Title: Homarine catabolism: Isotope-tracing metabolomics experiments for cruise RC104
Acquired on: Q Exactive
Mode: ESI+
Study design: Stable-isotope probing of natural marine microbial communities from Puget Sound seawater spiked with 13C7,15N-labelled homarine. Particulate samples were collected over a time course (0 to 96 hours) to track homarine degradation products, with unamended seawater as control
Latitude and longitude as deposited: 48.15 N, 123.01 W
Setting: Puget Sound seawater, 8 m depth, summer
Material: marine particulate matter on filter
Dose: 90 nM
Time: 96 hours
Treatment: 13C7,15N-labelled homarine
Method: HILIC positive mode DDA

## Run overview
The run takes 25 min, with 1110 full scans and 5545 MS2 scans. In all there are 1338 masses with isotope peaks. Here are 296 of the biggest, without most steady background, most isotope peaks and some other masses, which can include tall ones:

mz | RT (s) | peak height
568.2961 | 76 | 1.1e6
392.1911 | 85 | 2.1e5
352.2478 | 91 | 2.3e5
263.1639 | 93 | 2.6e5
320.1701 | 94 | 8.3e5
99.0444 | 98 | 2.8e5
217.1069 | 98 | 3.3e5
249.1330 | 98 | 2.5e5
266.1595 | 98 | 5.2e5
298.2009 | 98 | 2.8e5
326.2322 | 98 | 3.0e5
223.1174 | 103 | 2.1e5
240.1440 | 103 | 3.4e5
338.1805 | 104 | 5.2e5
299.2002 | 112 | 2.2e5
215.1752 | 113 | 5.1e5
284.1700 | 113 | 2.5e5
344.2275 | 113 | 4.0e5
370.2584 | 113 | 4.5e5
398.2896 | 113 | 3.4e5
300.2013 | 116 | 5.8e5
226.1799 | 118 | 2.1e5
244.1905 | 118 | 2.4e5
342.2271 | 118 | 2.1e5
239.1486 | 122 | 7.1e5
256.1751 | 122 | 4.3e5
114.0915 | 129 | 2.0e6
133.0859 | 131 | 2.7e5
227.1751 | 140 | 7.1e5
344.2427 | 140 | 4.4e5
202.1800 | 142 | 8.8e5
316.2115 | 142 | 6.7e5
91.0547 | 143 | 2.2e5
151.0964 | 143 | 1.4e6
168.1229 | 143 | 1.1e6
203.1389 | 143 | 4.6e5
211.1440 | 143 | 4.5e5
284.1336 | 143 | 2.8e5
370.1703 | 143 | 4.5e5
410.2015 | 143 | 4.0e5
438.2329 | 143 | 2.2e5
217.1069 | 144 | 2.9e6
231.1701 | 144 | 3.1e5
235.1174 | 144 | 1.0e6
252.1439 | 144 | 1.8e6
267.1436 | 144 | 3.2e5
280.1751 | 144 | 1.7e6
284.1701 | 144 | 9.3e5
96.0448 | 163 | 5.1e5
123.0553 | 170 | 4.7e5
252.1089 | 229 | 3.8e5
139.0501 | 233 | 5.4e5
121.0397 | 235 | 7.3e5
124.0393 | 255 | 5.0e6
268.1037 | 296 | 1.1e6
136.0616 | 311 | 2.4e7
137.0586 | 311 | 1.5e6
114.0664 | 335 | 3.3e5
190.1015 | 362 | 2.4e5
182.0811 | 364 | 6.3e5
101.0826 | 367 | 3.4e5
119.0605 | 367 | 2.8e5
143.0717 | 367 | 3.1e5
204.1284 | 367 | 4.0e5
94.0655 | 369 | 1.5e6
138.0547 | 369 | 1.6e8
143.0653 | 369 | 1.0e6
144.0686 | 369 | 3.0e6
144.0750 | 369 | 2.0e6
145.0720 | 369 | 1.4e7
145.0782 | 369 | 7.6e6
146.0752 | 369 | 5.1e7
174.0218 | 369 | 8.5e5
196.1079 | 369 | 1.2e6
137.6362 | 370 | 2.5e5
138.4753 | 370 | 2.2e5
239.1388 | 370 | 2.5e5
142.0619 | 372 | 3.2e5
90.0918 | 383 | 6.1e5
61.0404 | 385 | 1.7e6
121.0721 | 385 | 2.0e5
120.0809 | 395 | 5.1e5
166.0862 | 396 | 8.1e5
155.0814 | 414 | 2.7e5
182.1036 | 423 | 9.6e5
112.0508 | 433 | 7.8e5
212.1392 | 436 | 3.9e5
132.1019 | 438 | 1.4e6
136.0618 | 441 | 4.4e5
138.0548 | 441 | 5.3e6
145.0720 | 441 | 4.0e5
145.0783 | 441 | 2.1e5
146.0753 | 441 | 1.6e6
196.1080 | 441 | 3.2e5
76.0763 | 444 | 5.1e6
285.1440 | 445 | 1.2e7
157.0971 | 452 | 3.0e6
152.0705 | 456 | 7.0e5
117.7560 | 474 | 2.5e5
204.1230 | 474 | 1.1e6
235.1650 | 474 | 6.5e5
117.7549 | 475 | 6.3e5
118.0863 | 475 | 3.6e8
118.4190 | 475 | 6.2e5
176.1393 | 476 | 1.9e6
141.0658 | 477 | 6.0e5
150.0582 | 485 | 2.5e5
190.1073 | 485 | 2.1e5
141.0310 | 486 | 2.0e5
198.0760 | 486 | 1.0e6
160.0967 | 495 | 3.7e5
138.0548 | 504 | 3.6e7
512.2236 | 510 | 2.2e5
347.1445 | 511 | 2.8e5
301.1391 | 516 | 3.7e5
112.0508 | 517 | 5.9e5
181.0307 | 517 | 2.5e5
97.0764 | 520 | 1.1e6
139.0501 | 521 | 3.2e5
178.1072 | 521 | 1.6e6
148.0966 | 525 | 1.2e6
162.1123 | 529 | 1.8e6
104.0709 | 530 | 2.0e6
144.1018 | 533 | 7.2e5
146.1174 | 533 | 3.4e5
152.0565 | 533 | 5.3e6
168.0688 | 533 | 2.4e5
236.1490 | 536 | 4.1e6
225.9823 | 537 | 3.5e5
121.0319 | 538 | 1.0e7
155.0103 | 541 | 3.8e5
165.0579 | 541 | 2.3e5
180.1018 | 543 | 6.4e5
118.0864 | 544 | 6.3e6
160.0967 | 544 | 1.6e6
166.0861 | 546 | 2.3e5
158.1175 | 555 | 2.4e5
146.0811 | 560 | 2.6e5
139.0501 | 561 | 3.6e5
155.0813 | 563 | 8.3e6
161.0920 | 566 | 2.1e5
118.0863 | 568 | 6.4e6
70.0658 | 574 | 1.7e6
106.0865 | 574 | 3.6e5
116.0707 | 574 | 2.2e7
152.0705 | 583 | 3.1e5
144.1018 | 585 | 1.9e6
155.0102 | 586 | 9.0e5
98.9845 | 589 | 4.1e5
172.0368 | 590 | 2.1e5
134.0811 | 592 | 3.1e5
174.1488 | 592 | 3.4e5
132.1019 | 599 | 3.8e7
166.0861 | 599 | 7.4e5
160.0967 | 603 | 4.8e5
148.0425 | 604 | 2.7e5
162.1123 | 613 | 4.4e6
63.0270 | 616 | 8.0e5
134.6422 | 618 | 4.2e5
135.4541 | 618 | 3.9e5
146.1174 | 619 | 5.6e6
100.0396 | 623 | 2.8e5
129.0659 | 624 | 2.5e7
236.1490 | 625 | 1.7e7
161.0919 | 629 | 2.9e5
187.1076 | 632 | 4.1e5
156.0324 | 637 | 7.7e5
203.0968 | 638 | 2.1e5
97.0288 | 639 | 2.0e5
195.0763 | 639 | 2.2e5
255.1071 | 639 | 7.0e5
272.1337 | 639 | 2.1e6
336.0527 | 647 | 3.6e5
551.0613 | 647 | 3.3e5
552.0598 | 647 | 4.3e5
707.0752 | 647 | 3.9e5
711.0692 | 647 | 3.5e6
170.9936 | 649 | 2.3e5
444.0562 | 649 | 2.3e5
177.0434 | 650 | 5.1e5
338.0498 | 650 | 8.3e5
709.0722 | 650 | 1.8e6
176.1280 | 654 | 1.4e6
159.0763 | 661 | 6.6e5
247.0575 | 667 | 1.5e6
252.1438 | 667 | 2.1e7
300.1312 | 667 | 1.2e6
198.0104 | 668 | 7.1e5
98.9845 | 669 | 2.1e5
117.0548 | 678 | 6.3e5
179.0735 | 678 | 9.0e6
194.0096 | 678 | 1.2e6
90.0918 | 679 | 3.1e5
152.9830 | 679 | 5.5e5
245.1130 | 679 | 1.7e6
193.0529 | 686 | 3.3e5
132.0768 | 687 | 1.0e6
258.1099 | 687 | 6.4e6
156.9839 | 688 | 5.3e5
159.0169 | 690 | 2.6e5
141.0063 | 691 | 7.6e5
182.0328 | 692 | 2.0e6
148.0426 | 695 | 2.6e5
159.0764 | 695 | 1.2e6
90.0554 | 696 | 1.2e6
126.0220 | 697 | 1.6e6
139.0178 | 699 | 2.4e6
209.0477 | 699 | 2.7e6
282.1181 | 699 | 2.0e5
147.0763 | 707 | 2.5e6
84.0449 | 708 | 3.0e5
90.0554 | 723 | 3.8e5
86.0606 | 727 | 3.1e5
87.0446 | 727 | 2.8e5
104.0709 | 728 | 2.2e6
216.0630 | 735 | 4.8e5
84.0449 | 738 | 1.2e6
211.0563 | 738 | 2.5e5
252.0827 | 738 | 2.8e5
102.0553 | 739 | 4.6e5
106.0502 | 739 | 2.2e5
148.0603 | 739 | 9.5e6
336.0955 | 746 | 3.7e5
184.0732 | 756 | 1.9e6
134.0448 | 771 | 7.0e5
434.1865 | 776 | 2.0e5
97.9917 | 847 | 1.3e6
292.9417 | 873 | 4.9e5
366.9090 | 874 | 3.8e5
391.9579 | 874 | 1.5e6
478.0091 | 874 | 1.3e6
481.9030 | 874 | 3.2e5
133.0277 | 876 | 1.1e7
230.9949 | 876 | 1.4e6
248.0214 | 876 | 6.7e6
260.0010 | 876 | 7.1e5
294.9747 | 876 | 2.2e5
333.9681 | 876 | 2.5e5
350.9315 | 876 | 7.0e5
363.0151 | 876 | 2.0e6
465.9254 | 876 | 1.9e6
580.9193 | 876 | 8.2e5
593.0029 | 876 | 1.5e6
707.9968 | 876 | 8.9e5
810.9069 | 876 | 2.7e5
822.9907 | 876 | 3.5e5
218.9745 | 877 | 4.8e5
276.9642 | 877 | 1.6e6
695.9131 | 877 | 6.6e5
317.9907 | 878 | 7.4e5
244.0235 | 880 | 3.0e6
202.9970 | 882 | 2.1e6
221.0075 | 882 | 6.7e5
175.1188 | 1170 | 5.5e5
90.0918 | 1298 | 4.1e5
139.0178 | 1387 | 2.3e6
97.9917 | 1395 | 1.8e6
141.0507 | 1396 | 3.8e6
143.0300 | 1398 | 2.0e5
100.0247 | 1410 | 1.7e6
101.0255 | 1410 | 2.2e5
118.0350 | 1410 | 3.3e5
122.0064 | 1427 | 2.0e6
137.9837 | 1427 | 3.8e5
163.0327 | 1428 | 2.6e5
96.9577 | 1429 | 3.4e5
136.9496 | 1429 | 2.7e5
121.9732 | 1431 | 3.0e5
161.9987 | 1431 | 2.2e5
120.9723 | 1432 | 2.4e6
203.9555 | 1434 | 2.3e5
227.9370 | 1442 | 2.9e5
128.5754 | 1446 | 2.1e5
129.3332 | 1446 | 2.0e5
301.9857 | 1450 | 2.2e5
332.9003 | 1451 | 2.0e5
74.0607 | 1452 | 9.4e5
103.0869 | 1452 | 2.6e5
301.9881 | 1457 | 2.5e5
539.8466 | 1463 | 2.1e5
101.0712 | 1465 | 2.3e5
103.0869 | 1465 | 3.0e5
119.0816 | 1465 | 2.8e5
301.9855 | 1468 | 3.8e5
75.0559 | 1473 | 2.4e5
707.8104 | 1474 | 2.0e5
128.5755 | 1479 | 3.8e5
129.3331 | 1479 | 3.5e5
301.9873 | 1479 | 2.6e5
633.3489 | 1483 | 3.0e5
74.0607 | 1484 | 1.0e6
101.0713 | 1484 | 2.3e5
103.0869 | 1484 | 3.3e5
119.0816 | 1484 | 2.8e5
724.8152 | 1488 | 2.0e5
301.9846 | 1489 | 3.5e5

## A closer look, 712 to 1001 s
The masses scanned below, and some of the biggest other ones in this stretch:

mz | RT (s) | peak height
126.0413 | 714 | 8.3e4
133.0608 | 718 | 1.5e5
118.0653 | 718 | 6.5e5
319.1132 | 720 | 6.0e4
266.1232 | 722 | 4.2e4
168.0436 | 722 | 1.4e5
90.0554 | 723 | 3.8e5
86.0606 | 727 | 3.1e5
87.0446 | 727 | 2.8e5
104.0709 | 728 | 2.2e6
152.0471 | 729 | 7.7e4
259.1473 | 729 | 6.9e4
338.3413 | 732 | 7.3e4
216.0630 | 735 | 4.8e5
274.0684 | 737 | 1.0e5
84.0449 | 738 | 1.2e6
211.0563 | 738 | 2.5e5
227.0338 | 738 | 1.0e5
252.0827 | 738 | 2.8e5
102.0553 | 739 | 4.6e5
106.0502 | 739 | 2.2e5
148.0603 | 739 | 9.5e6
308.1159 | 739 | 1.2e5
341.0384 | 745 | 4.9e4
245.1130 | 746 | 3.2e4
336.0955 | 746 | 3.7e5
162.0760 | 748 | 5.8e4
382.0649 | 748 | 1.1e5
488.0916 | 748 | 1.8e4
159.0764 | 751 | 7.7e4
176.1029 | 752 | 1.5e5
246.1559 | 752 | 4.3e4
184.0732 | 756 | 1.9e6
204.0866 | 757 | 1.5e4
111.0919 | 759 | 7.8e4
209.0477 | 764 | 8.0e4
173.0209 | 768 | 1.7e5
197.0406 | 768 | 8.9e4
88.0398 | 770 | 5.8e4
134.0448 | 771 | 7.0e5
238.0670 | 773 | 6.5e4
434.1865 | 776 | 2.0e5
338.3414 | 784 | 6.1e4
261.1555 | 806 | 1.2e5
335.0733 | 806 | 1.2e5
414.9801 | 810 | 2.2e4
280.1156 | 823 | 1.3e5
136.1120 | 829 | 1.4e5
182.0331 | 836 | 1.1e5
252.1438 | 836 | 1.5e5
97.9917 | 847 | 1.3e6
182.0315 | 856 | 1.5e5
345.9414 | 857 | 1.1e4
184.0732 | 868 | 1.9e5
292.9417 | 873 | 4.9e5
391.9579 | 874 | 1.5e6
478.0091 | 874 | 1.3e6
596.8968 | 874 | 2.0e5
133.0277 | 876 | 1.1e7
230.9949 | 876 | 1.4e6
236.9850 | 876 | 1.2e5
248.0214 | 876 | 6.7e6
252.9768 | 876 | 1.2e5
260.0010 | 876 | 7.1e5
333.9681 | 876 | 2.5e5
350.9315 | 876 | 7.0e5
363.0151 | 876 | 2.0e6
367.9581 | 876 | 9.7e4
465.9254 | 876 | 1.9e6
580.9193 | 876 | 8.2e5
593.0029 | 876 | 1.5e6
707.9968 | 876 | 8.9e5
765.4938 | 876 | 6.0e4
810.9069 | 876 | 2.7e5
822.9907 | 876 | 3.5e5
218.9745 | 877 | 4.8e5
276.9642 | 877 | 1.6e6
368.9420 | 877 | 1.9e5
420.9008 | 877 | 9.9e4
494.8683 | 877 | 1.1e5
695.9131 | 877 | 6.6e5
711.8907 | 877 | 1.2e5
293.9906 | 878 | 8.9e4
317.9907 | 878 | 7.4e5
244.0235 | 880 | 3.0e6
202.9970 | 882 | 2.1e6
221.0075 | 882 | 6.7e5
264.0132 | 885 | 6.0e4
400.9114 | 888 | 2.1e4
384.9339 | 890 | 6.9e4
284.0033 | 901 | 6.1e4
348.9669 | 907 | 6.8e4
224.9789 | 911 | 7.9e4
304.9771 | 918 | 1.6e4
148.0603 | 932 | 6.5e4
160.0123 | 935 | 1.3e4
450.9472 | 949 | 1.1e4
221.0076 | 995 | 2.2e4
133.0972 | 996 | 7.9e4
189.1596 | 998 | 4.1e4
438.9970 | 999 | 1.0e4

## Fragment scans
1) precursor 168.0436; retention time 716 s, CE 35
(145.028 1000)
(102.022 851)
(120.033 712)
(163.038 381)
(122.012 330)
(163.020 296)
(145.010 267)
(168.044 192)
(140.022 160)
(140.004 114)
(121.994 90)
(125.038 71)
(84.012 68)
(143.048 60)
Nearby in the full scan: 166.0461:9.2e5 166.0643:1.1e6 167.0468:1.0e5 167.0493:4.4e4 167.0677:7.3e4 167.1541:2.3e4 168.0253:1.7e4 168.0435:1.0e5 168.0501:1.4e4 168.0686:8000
The ion is C3H10N3O3S+. This scan alone may not settle the call. Much of the strong signal is not assigned to this ion.

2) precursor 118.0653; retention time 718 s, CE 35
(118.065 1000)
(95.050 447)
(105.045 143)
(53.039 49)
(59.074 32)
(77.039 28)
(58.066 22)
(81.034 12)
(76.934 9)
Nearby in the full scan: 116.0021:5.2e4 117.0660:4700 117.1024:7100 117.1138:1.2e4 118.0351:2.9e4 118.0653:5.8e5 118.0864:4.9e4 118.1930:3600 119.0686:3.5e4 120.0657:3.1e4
Tentative composition C8H8N+.

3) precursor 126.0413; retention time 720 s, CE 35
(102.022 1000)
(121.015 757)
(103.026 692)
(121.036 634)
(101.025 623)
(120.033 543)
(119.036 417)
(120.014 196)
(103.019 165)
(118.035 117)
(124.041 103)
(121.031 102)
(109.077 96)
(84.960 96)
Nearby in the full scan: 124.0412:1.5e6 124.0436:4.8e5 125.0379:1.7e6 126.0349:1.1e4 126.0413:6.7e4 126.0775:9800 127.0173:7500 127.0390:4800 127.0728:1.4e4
No confident formula. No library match.

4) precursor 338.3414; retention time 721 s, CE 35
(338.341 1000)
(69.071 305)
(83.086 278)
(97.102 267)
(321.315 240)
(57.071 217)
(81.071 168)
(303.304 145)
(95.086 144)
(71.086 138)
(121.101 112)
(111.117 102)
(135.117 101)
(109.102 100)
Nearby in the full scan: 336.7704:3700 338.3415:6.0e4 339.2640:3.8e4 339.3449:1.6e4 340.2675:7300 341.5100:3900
Likely formula C22H43NO ([M+H]+, ion C22H44NO+). Confidence 0.94. Class: Fatty Acyls.
Peak assignments:
57.071 C4H9+
69.071 C5H9+
71.086 C5H11+
81.071 C6H9+
83.086 C6H11+
95.086 C7H11+
97.102 C7H13+
109.102 C8H13+
111.117 C8H15+
121.101 C9H13+
135.117 C10H15+
338.341 precursor

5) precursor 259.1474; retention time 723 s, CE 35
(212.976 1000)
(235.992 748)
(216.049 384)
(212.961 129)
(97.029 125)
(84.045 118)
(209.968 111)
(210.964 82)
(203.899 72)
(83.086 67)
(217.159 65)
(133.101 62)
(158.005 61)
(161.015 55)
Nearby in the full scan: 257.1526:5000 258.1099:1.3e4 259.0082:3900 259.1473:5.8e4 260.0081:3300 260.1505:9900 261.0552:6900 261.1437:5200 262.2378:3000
Small ions: 133.101 C10H13+, 97.029 C5H5O2+, 84.045 C4H6NO+, 83.086 C6H11+. No confident formula. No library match.

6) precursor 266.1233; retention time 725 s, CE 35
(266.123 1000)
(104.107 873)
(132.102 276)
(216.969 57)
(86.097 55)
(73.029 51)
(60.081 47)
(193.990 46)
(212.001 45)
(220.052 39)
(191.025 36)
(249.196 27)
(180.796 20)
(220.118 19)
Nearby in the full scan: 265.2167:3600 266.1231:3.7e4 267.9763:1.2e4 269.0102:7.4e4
Likely formula C10H20NO7 ([M]+, ion C10H20NO7+). Confidence 0.94.
Candidates for C10H20NO7 [M]+, with the chance of each:
0.21 C[N+](C)(C)CCOC(=O)C(O)C(O)C(O)C(=O)O (in silico)
0.79 other
Peak assignments:
60.081 C3H10N+
73.029 C3H5O2+ loss of C7H15NO5
86.097 C5H12N+ loss of C5H8O7
104.107 C5H14NO+ loss of C5H6O6
132.102 C6H14NO2+ loss of C4H6O5
266.123 precursor

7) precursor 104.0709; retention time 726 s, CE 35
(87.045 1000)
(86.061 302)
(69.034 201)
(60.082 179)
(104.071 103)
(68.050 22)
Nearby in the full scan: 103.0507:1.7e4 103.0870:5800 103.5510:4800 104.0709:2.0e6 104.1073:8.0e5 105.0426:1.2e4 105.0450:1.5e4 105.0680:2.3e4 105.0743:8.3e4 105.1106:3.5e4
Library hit: gamma-Aminobutyric acid; C4H9NO2; [M+H]+; NCCCC(=O)O. Could also be 3-aminoisobutanoic acid (CC(CN)C(=O)O). Class: Carboxylic acids and derivatives.
Peak assignments:
60.082 C3H10N+ loss of CO2
68.050 C4H6N+ loss of 2 H2O
69.034 C4H5O+ loss of H2O + NH3
86.061 C4H8NO+ loss of H2O
87.045 C4H7O2+ loss of NH3
104.071 precursor

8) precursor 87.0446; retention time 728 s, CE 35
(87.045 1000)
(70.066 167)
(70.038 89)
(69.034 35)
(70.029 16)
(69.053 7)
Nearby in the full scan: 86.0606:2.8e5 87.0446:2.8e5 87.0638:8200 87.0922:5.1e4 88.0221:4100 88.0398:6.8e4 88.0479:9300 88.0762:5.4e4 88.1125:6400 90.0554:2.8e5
Elutes with scan 7, and the two masses fit one molecule, C4H9NO2, as [M+H]+ there and [M+H-NH3]+ here. Going by this scan only: Losses from the precursor: H2O to 69.034. No confident formula. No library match.

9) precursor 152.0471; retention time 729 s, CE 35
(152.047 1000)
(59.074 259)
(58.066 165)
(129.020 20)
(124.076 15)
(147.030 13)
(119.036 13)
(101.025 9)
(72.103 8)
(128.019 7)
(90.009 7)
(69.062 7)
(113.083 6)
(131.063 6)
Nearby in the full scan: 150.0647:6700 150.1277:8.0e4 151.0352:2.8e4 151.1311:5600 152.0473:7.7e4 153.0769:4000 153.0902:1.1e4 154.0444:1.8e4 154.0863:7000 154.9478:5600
No confident formula. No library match.

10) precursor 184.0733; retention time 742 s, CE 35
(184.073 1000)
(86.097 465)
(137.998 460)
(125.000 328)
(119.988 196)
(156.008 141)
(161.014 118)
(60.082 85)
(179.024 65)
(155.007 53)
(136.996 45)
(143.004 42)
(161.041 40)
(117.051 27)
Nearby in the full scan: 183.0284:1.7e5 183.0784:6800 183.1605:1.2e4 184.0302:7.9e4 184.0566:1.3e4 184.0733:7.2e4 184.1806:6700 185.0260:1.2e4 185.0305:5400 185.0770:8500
Best structure, with high confidence: Phosphocholine, C[N+](C)(C)CCOP(=O)([O-])O (C5H15NO4P, [M]+). The spectrum may be mixed.

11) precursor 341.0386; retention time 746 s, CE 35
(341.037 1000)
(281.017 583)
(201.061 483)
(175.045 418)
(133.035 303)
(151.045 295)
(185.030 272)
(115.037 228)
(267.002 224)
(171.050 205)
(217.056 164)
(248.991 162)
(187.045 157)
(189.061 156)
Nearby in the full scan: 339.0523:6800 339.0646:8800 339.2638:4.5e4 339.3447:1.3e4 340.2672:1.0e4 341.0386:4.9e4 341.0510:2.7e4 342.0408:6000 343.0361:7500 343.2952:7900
Losses from the precursor: C2H4O2 to 281.017. No confident formula. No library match.

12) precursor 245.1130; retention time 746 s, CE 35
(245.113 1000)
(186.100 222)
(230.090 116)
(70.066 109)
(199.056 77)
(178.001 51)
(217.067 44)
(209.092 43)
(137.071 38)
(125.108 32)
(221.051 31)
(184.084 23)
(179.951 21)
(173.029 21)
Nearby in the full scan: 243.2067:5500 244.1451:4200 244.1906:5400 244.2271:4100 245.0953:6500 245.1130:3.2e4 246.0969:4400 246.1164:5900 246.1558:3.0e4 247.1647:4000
Likely formula C10H16N2O5 ([M+H]+, ion C10H17N2O5+). Confidence 0.77. Class: Carboxylic acids and derivatives.
Candidates for C10H16N2O5 [M+H]+, with the chance of each:
0.66 Palythine, COC1=C(N)CC(O)(CO)CC1=NCC(=O)O
0.34 other
Peak assignments:
70.066 C4H8N+ loss of C6H9NO5
125.108 C7H13N2+ loss of C3H4O5
137.071 C7H9N2O+ loss of C3H8O4
184.084 C8H12N2O3+•
209.092 C10H13N2O3+ loss of 2 H2O
230.090 C9H14N2O5+•
245.113 precursor

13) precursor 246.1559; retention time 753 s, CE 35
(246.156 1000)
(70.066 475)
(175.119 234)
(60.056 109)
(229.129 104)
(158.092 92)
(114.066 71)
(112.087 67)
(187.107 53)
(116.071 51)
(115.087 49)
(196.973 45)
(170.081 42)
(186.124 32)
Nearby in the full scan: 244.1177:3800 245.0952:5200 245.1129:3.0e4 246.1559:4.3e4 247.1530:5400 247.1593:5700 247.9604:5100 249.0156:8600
Likely formula C9H19N5O3 ([M+H]+, ion C9H20N5O3+). Confidence 0.97. Class: Carboxylic acids and derivatives.
Candidates for C9H19N5O3 [M+H]+, with the chance of each:
0.42 Arginylalanine, CC(NC(=O)C(N)CCCNC(=N)N)C(=O)O
0.05 alanylarginine, CC(N)C(=O)NC(CCCN=C(N)N)C(=O)O
0.53 other
Peak assignments:
70.066 C4H8N+ loss of C5H12N4O3
112.087 C5H10N3+ loss of C4H10N2O3
114.066 C4H8N3O+ loss of C5H12N2O2
115.087 C5H11N2O+ loss of C4H9N3O2
116.071 C5H10NO2+ loss of C4H10N4O
158.092 C6H12N3O2+ loss of C3H8N2O
175.119 C6H15N4O2+ loss of C3H5NO
186.124 C8H16N3O2+ loss of CH4N2O
229.129 C9H17N4O3+ loss of NH3
246.156 precursor

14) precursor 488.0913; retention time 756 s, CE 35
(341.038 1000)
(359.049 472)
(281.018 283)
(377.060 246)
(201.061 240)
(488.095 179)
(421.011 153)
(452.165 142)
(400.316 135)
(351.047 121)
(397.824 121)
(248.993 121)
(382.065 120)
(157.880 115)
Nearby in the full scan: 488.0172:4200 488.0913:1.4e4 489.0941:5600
Losses from the precursor: C5H7NO3 to 359.049. No confident formula. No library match.

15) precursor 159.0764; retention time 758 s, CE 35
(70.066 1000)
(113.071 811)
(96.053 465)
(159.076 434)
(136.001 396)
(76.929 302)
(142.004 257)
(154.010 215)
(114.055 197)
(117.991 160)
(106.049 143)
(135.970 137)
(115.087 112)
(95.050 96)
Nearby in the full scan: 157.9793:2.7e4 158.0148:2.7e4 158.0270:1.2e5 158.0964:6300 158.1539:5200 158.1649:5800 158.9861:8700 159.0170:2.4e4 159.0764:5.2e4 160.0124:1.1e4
The ion is C6H11N2O3+. This ion alone may not settle the call. Confidence 0.97.
Peak assignments:
70.066 C4H8N+ loss of C2H3NO3
113.071 C5H9N2O+ loss of CH2O2
114.055 C5H8NO2+ loss of CH3NO
115.087 C5H11N2O+ loss of CO2
159.076 precursor

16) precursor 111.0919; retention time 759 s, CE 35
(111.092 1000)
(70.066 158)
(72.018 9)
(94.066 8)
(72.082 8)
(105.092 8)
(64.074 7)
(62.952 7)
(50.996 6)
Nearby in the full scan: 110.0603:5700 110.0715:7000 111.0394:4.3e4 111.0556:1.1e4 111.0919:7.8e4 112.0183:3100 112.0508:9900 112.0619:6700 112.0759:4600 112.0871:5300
Tentative composition C6H11N2+. Confidence 0.82.
Peak assignments:
70.066 C4H8N+ loss of C2H3N
94.066 C6H8N+ loss of NH3
111.092 precursor

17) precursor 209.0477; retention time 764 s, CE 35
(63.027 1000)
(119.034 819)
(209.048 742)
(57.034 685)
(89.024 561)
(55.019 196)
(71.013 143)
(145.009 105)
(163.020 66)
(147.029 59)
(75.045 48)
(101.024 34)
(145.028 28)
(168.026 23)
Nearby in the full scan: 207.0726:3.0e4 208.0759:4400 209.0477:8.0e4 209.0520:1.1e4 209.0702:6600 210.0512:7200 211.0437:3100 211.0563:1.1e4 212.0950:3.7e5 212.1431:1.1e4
Tentative composition C7H13O5S+. Confidence 0.85.
Candidates for C7H13O5S [M]+, with the chance of each:
0.09 C[S+](C)CC(C(=O)O)C(O)C(=O)O (in silico)
0.07 C[S+](C)CC(O)C(O)C(=O)C(=O)O (in silico)
0.84 other
Peak assignments:
55.019 C3H3O+ loss of C4H10O4S
57.034 C3H5O+ loss of C4H8O4S
63.027 C2H7S+ loss of C5H6O5
71.013 C3H3O2+ loss of C4H10O3S
75.045 C3H7O2+ loss of C4H6O3S
89.024 C3H5O3+ loss of C4H8O2S
119.034 C4H7O4+ loss of C3H6OS
147.029 C5H7O5+ loss of C2H6S
209.048 precursor

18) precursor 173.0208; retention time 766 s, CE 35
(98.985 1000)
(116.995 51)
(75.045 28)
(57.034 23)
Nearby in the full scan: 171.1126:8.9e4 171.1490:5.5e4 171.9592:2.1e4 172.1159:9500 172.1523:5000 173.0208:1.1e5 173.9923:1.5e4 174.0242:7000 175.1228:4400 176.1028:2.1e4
Likely formula C3H9O6P ([M+H]+, ion C3H10O6P+). Confidence 0.97.
Candidates for C3H9O6P [M+H]+, with the chance of each:
0.31 Glycerol 3-phosphate, O=P(O)(O)OCC(O)CO
0.13 Glycerol 2-phosphate, O=P(O)(O)OC(CO)CO
0.56 other
Peak assignments:
98.985 H4O4P+ loss of C3H6O2
116.995 H6O5P+ loss of C3H4O

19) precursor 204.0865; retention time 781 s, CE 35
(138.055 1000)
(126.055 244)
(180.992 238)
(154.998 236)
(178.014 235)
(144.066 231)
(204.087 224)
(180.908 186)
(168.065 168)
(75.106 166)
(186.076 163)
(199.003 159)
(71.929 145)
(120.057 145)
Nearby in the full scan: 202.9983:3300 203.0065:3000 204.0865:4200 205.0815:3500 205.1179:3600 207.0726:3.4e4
The ion is C8H14NO5+. Confidence 1.00.
Candidates for C8H15NO6 [M+H-H2O]+, with the chance of each:
0.17 N-acetylglucosamine, CC(=O)NC1C(O)OC(CO)C(O)C1O
0.04 CC(=O)NC1C(O)C(O)OC(CO)C1O
0.79 other
Peak assignments:
126.055 C6H8NO2+ loss of C2H6O3
138.055 C7H8NO2+
144.066 C6H10NO3+ loss of C2H4O2
168.065 C8H10NO3+ loss of 2 H2O
186.076 C8H12NO4+ loss of H2O
204.087 precursor

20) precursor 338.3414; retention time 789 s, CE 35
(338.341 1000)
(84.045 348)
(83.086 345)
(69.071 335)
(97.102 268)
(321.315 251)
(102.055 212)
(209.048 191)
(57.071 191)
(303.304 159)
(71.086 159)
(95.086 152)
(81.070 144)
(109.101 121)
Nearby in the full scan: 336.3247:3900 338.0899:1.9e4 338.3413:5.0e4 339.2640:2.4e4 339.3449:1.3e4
The ion is C22H44NO+. Confidence 1.00. Class: Fatty Acyls.
Peak assignments:
57.071 C4H9+
69.071 C5H9+
71.086 C5H11+
81.070 C6H9+
83.086 C6H11+
84.045 C4H6NO+
95.086 C7H11+
97.102 C7H13+
109.101 C8H13+
338.341 precursor

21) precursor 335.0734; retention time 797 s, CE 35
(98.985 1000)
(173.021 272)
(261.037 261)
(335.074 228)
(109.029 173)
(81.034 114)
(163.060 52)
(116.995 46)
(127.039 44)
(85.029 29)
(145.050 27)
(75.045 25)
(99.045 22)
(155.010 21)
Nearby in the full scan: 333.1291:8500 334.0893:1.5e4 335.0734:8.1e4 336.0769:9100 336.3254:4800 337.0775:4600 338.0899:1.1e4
Likely formula C9H19O11P ([M+H]+, ion C9H20O11P+). Confidence 1.00. Class: Glycerophospholipids.
Candidates for C9H19O11P [M+H]+, with the chance of each:
0.39 Glycerylphosphoinositol, O=P(O)(OCC(O)CO)OC1C(O)C(O)C(O)C(O)C1O
0.04 O=P(O)(OCC(O)CO)OC1OC(CO)C(O)C(O)C1O
0.03 O=P(O)(OC(CO)CO)OC1C(O)C(O)C(O)C(O)C1O (in silico)
0.54 other
Peak assignments:
81.034 C5H5O+
98.985 H4O4P+
109.029 C6H5O2+
127.039 C6H7O3+
163.060 C6H11O5+ loss of C3H9O6P
173.021 C3H10O6P+ loss of C6H10O5
261.037 C6H14O9P+ loss of C3H6O2
335.074 precursor

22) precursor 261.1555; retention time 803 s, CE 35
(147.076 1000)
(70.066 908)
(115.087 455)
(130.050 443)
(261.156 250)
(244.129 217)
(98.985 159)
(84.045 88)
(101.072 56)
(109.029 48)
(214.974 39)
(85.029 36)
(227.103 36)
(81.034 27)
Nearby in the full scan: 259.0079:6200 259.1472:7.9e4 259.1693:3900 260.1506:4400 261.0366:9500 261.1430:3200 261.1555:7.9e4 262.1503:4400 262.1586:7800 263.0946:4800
Likely formula C10H20N4O4 ([M+H]+, ion C10H21N4O4+). Confidence 0.99. Class: Carboxylic acids and derivatives.
Candidates for C10H20N4O4 [M+H]+, with the chance of each:
0.16 NCCCC(N)C(=O)NC(CCC(N)=O)C(=O)O (in silico)
0.84 other
Peak assignments:
70.066 C4H8N+ loss of C6H13N3O4
84.045 C4H6NO+ loss of C6H15N3O3
101.072 C4H9N2O+ loss of C6H12N2O3
109.029 C6H5O2+
115.087 C5H11N2O+ loss of C5H10N2O3
130.050 C5H8NO3+ loss of C5H13N3O
147.076 C5H11N2O3+ loss of C5H10N2O
244.129 C10H18N3O4+ loss of NH3
261.156 precursor

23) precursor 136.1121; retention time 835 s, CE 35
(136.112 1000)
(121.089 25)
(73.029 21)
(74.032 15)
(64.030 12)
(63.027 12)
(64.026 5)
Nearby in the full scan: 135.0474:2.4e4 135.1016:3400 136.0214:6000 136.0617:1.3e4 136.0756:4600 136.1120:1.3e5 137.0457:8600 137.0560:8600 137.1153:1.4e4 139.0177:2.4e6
Tentative composition C9H14N+.

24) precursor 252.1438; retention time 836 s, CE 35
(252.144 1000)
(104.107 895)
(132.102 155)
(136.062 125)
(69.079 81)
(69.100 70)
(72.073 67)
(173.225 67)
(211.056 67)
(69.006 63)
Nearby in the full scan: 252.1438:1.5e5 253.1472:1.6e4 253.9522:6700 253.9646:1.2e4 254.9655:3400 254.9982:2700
Tentative formulas, best first: C10H22NO6+, score 0.73. If C10H22NO6+: assigned ions: 136.062 C4H10NO4+, 132.102 C6H14NO2+, 104.107 C5H14NO+. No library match.

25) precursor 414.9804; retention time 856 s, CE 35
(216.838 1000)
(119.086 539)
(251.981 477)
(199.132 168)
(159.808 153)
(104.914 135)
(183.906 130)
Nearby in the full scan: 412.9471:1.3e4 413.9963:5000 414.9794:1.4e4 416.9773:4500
Reads as inorganic or metal-containing ion. Confidence 0.65.

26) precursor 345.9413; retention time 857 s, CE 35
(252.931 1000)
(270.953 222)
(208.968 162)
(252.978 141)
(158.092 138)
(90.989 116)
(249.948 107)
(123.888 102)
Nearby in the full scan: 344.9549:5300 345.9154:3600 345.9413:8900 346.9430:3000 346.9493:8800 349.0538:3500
Reads as inorganic or metal-containing ion. Confidence 0.80.

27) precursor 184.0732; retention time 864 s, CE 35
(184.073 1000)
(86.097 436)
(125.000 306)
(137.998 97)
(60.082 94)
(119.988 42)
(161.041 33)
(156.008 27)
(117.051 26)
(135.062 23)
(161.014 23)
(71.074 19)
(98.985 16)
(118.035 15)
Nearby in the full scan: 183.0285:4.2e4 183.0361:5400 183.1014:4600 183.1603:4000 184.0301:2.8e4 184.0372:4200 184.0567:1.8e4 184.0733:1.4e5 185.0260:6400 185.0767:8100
Best structure, with high confidence: Phosphocholine, C[N+](C)(C)CCOP(=O)([O-])O (C5H15NO4P, [M]+). Confidence 0.97. Class: Organonitrogen compounds.
Candidates for C5H14NO4P [M]+, with the chance of each:
0.97 Phosphocholine, C[N+](C)(C)CCOP(=O)([O-])O
0.03 other
Peak assignments:
60.082 C3H10N+ protonated trimethylamine
86.097 C5H12N+ loss of H3PO4
125.000 C2H6O4P+ loss of C3H9N
184.073 precursor

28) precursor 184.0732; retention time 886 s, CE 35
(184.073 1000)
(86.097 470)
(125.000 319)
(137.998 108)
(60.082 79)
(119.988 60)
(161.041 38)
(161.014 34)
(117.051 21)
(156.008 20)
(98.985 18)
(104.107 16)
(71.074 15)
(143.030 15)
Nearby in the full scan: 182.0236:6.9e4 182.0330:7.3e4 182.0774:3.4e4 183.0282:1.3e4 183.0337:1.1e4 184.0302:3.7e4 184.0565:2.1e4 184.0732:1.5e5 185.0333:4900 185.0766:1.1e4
Best structure, with high confidence: Phosphocholine, C[N+](C)(C)CCOP(=O)([O-])O (C5H15NO4P, [M]+). Confidence 0.97. Class: Organonitrogen compounds.
Candidates for C5H14NO4P [M]+, with the chance of each:
0.97 Phosphocholine, C[N+](C)(C)CCOP(=O)([O-])O
0.03 other
Peak assignments:
60.082 C3H10N+ protonated trimethylamine
86.097 C5H12N+ loss of H3PO4
125.000 C2H6O4P+ loss of C3H9N
184.073 precursor

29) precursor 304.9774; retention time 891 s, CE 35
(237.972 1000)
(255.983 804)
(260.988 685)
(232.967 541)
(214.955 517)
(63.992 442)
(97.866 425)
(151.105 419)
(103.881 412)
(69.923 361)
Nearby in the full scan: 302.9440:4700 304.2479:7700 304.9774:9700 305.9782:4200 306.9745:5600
Reads as inorganic or metal-containing ion. Confidence 0.65.

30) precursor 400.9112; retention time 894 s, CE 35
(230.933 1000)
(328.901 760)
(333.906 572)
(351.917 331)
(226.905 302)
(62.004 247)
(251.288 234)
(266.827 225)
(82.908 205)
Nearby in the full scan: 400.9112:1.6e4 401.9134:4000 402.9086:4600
Reads as inorganic or metal-containing ion. Confidence 0.65.

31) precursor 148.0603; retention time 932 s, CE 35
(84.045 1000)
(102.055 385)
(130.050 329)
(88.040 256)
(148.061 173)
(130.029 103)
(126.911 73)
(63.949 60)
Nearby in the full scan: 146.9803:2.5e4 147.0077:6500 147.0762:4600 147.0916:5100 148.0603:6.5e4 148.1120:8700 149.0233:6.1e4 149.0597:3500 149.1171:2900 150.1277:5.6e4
Tentatively glutamic acid, NC(CCC(=O)O)C(=O)O (C5H9NO4, [M+H]+). Confidence 0.68. Class: Carboxylic acids and derivatives.
Candidates for C5H9NO4 [M+H]+, with the chance of each:
0.68 glutamic acid, NC(CCC(=O)O)C(=O)O
0.04 N-acetylserine, CC(=O)NC(CO)C(=O)O
0.28 other
Peak assignments:
84.045 C4H6NO+ loss of CH2O2 + H2O
88.040 C3H6NO2+ loss of C2H4O2
102.055 C4H8NO2+ loss of CH2O2
130.050 C5H8NO3+ loss of H2O
148.061 precursor

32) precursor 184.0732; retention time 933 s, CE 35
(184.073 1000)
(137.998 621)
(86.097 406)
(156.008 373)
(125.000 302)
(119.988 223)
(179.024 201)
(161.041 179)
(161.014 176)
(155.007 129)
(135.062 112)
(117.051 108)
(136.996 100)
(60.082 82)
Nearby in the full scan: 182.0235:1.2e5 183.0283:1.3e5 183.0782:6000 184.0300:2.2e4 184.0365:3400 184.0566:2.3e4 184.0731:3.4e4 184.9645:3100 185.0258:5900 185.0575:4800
Tentative composition C5H15NO4P+. This spectrum alone may not be enough to confirm it. Much of the strong signal is not assigned to this ion. The spectrum may be mixed.

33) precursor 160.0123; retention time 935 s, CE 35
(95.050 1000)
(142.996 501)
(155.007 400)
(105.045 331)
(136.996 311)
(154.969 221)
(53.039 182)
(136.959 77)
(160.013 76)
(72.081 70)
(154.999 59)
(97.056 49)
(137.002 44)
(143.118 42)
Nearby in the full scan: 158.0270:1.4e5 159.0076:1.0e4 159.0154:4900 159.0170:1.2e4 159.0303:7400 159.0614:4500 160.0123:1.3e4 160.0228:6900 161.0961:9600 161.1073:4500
No confident formula. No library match.

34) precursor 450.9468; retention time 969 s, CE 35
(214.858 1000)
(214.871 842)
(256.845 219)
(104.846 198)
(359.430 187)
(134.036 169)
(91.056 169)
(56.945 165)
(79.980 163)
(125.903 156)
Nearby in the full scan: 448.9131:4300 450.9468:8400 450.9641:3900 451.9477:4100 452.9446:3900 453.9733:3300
Reads as inorganic or metal-containing ion. Confidence 0.65.

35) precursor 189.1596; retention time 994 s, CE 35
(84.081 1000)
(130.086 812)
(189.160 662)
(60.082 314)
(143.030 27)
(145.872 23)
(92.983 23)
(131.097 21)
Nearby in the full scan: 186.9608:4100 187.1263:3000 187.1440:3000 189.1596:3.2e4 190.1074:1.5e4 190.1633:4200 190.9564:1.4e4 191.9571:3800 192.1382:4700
The ion is C9H21N2O2+. Confidence 1.00. Class: Carboxylic acids and derivatives.
Peak assignments:
60.082 C3H10N+ loss of C6H11NO2
84.081 C5H10N+ loss of C4H11NO2
130.086 C6H12NO2+ loss of C3H9N
189.160 precursor

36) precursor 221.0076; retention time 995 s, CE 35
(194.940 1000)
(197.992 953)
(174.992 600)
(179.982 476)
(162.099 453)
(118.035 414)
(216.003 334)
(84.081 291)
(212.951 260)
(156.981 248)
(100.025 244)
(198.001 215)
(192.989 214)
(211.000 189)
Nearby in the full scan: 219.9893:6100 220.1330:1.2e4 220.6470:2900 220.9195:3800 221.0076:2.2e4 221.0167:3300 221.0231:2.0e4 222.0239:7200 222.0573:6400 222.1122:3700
No confident formula. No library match. The spectrum may be mixed.

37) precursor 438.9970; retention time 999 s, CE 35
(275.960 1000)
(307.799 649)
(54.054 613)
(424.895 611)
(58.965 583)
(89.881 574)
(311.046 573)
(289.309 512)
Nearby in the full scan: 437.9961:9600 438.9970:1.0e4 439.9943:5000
Tentatively Fomesafen, CS(=O)(=O)NC(=O)c1cc(Oc2ccc(C(F)(F)F)cc2Cl)ccc1[N+](=O)[O-] (C15H10ClF3N2O6S, [M+H]+). Much of the strong signal is not assigned to this ion.

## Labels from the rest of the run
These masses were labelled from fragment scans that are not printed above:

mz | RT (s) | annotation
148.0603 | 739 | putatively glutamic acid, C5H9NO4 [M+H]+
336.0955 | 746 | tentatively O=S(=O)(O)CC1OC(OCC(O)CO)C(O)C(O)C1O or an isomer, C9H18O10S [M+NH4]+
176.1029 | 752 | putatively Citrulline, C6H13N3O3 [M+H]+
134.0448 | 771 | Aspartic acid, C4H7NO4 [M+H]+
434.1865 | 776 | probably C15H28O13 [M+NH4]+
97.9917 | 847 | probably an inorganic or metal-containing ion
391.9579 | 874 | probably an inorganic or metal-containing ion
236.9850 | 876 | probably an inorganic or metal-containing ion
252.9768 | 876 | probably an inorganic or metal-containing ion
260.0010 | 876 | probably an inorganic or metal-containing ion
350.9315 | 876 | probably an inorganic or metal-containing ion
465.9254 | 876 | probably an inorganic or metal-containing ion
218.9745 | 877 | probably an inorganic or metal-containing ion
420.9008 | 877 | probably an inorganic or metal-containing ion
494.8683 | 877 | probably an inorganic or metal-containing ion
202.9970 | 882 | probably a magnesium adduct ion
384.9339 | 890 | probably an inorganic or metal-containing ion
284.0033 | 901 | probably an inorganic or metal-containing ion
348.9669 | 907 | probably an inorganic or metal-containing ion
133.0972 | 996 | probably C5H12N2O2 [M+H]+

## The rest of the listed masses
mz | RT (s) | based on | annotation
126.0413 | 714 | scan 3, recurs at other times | unlabelled (perhaps background, or a peak's tail)
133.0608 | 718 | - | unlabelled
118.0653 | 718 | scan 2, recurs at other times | tentatively C8H8N+ (perhaps background, or a peak's tail)
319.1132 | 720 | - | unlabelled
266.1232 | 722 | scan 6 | probably C10H20NO7 [M]+
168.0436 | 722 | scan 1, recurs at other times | probably C3H10N3O3S+ (the spectrum may be mixed) (perhaps background, or a peak's tail)
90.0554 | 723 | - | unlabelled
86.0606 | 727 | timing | probably [M+H-H2O]+ of the molecule that gives 104.0709 (putatively gamma-Aminobutyric acid or an isomer)
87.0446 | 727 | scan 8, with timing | probably [M+H-NH3]+ of the molecule that gives 104.0709 (putatively gamma-Aminobutyric acid or an isomer)
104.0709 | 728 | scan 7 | putatively gamma-Aminobutyric acid or an isomer, C4H9NO2 [M+H]+
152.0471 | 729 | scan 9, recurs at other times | unlabelled (perhaps background, or a peak's tail)
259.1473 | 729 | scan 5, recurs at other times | unlabelled (perhaps background, or a peak's tail)
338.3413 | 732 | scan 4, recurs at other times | probably C22H43NO [M+H]+ (perhaps background, or a peak's tail)
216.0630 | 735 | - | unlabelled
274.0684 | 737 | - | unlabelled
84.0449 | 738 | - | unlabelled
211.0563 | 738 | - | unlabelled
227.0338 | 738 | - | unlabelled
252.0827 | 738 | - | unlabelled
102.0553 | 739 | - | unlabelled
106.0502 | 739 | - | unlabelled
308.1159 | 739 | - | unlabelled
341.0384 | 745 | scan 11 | unlabelled
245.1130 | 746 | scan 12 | probably C10H16N2O5 [M+H]+
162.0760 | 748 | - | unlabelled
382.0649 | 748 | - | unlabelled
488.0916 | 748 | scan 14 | unlabelled
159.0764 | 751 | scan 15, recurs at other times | probably C6H11N2O3+ (perhaps background, or a peak's tail)
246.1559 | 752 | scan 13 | probably C9H19N5O3 [M+H]+
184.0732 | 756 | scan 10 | likely Phosphocholine, C5H15NO4P [M]+ (the spectrum may be mixed)
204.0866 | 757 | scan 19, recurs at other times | C8H14NO5+ (perhaps background, or a peak's tail)
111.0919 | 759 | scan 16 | tentatively C6H11N2+
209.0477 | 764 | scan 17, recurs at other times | tentatively C7H13O5S+ (perhaps background, or a peak's tail)
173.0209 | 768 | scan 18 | probably C3H9O6P [M+H]+
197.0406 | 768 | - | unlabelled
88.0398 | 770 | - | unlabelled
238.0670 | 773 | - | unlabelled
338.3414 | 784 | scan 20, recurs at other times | C22H44NO+ (perhaps background, or a peak's tail)
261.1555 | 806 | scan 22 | probably C10H20N4O4 [M+H]+
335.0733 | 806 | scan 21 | probably C9H19O11P [M+H]+
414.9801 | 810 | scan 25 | probably an inorganic or metal-containing ion
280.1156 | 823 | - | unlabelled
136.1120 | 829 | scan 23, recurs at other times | tentatively C9H14N+ (perhaps background, or a peak's tail)
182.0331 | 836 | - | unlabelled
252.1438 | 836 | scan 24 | unlabelled
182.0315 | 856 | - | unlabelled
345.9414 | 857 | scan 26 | probably an inorganic or metal-containing ion
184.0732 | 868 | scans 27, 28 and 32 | Phosphocholine, C5H15NO4P [M]+
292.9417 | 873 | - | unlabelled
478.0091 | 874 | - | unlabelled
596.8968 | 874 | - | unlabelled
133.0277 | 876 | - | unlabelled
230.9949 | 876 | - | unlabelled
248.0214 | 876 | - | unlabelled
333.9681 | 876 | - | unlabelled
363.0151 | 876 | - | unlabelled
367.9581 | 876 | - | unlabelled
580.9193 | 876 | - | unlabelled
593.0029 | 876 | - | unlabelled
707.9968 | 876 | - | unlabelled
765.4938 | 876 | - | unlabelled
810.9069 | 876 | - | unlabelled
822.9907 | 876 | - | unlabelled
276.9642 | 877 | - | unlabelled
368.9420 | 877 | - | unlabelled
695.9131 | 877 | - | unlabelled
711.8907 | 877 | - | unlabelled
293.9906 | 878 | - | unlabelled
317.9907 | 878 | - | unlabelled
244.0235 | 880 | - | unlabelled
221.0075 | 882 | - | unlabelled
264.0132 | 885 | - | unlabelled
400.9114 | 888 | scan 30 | probably an inorganic or metal-containing ion
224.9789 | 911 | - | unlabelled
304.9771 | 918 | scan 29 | probably an inorganic or metal-containing ion
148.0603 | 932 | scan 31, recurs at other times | tentatively glutamic acid, C5H9NO4 [M+H]+ (perhaps background, or a peak's tail)
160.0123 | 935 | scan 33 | unlabelled
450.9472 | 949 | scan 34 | probably an inorganic or metal-containing ion
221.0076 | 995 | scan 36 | unlabelled
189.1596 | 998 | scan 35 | C9H21N2O2+
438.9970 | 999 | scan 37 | tentatively Fomesafen, C15H10ClF3N2O6S [M+H]+ (the spectrum may be mixed)

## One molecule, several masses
- At 728 s, 3 masses probably come from one molecule, putatively gamma-Aminobutyric acid or an isomer (C4H9NO2): 104.0709 [M+H]+, 86.0606 [M+H-H2O]+ and 87.0446 [M+H-NH3]+.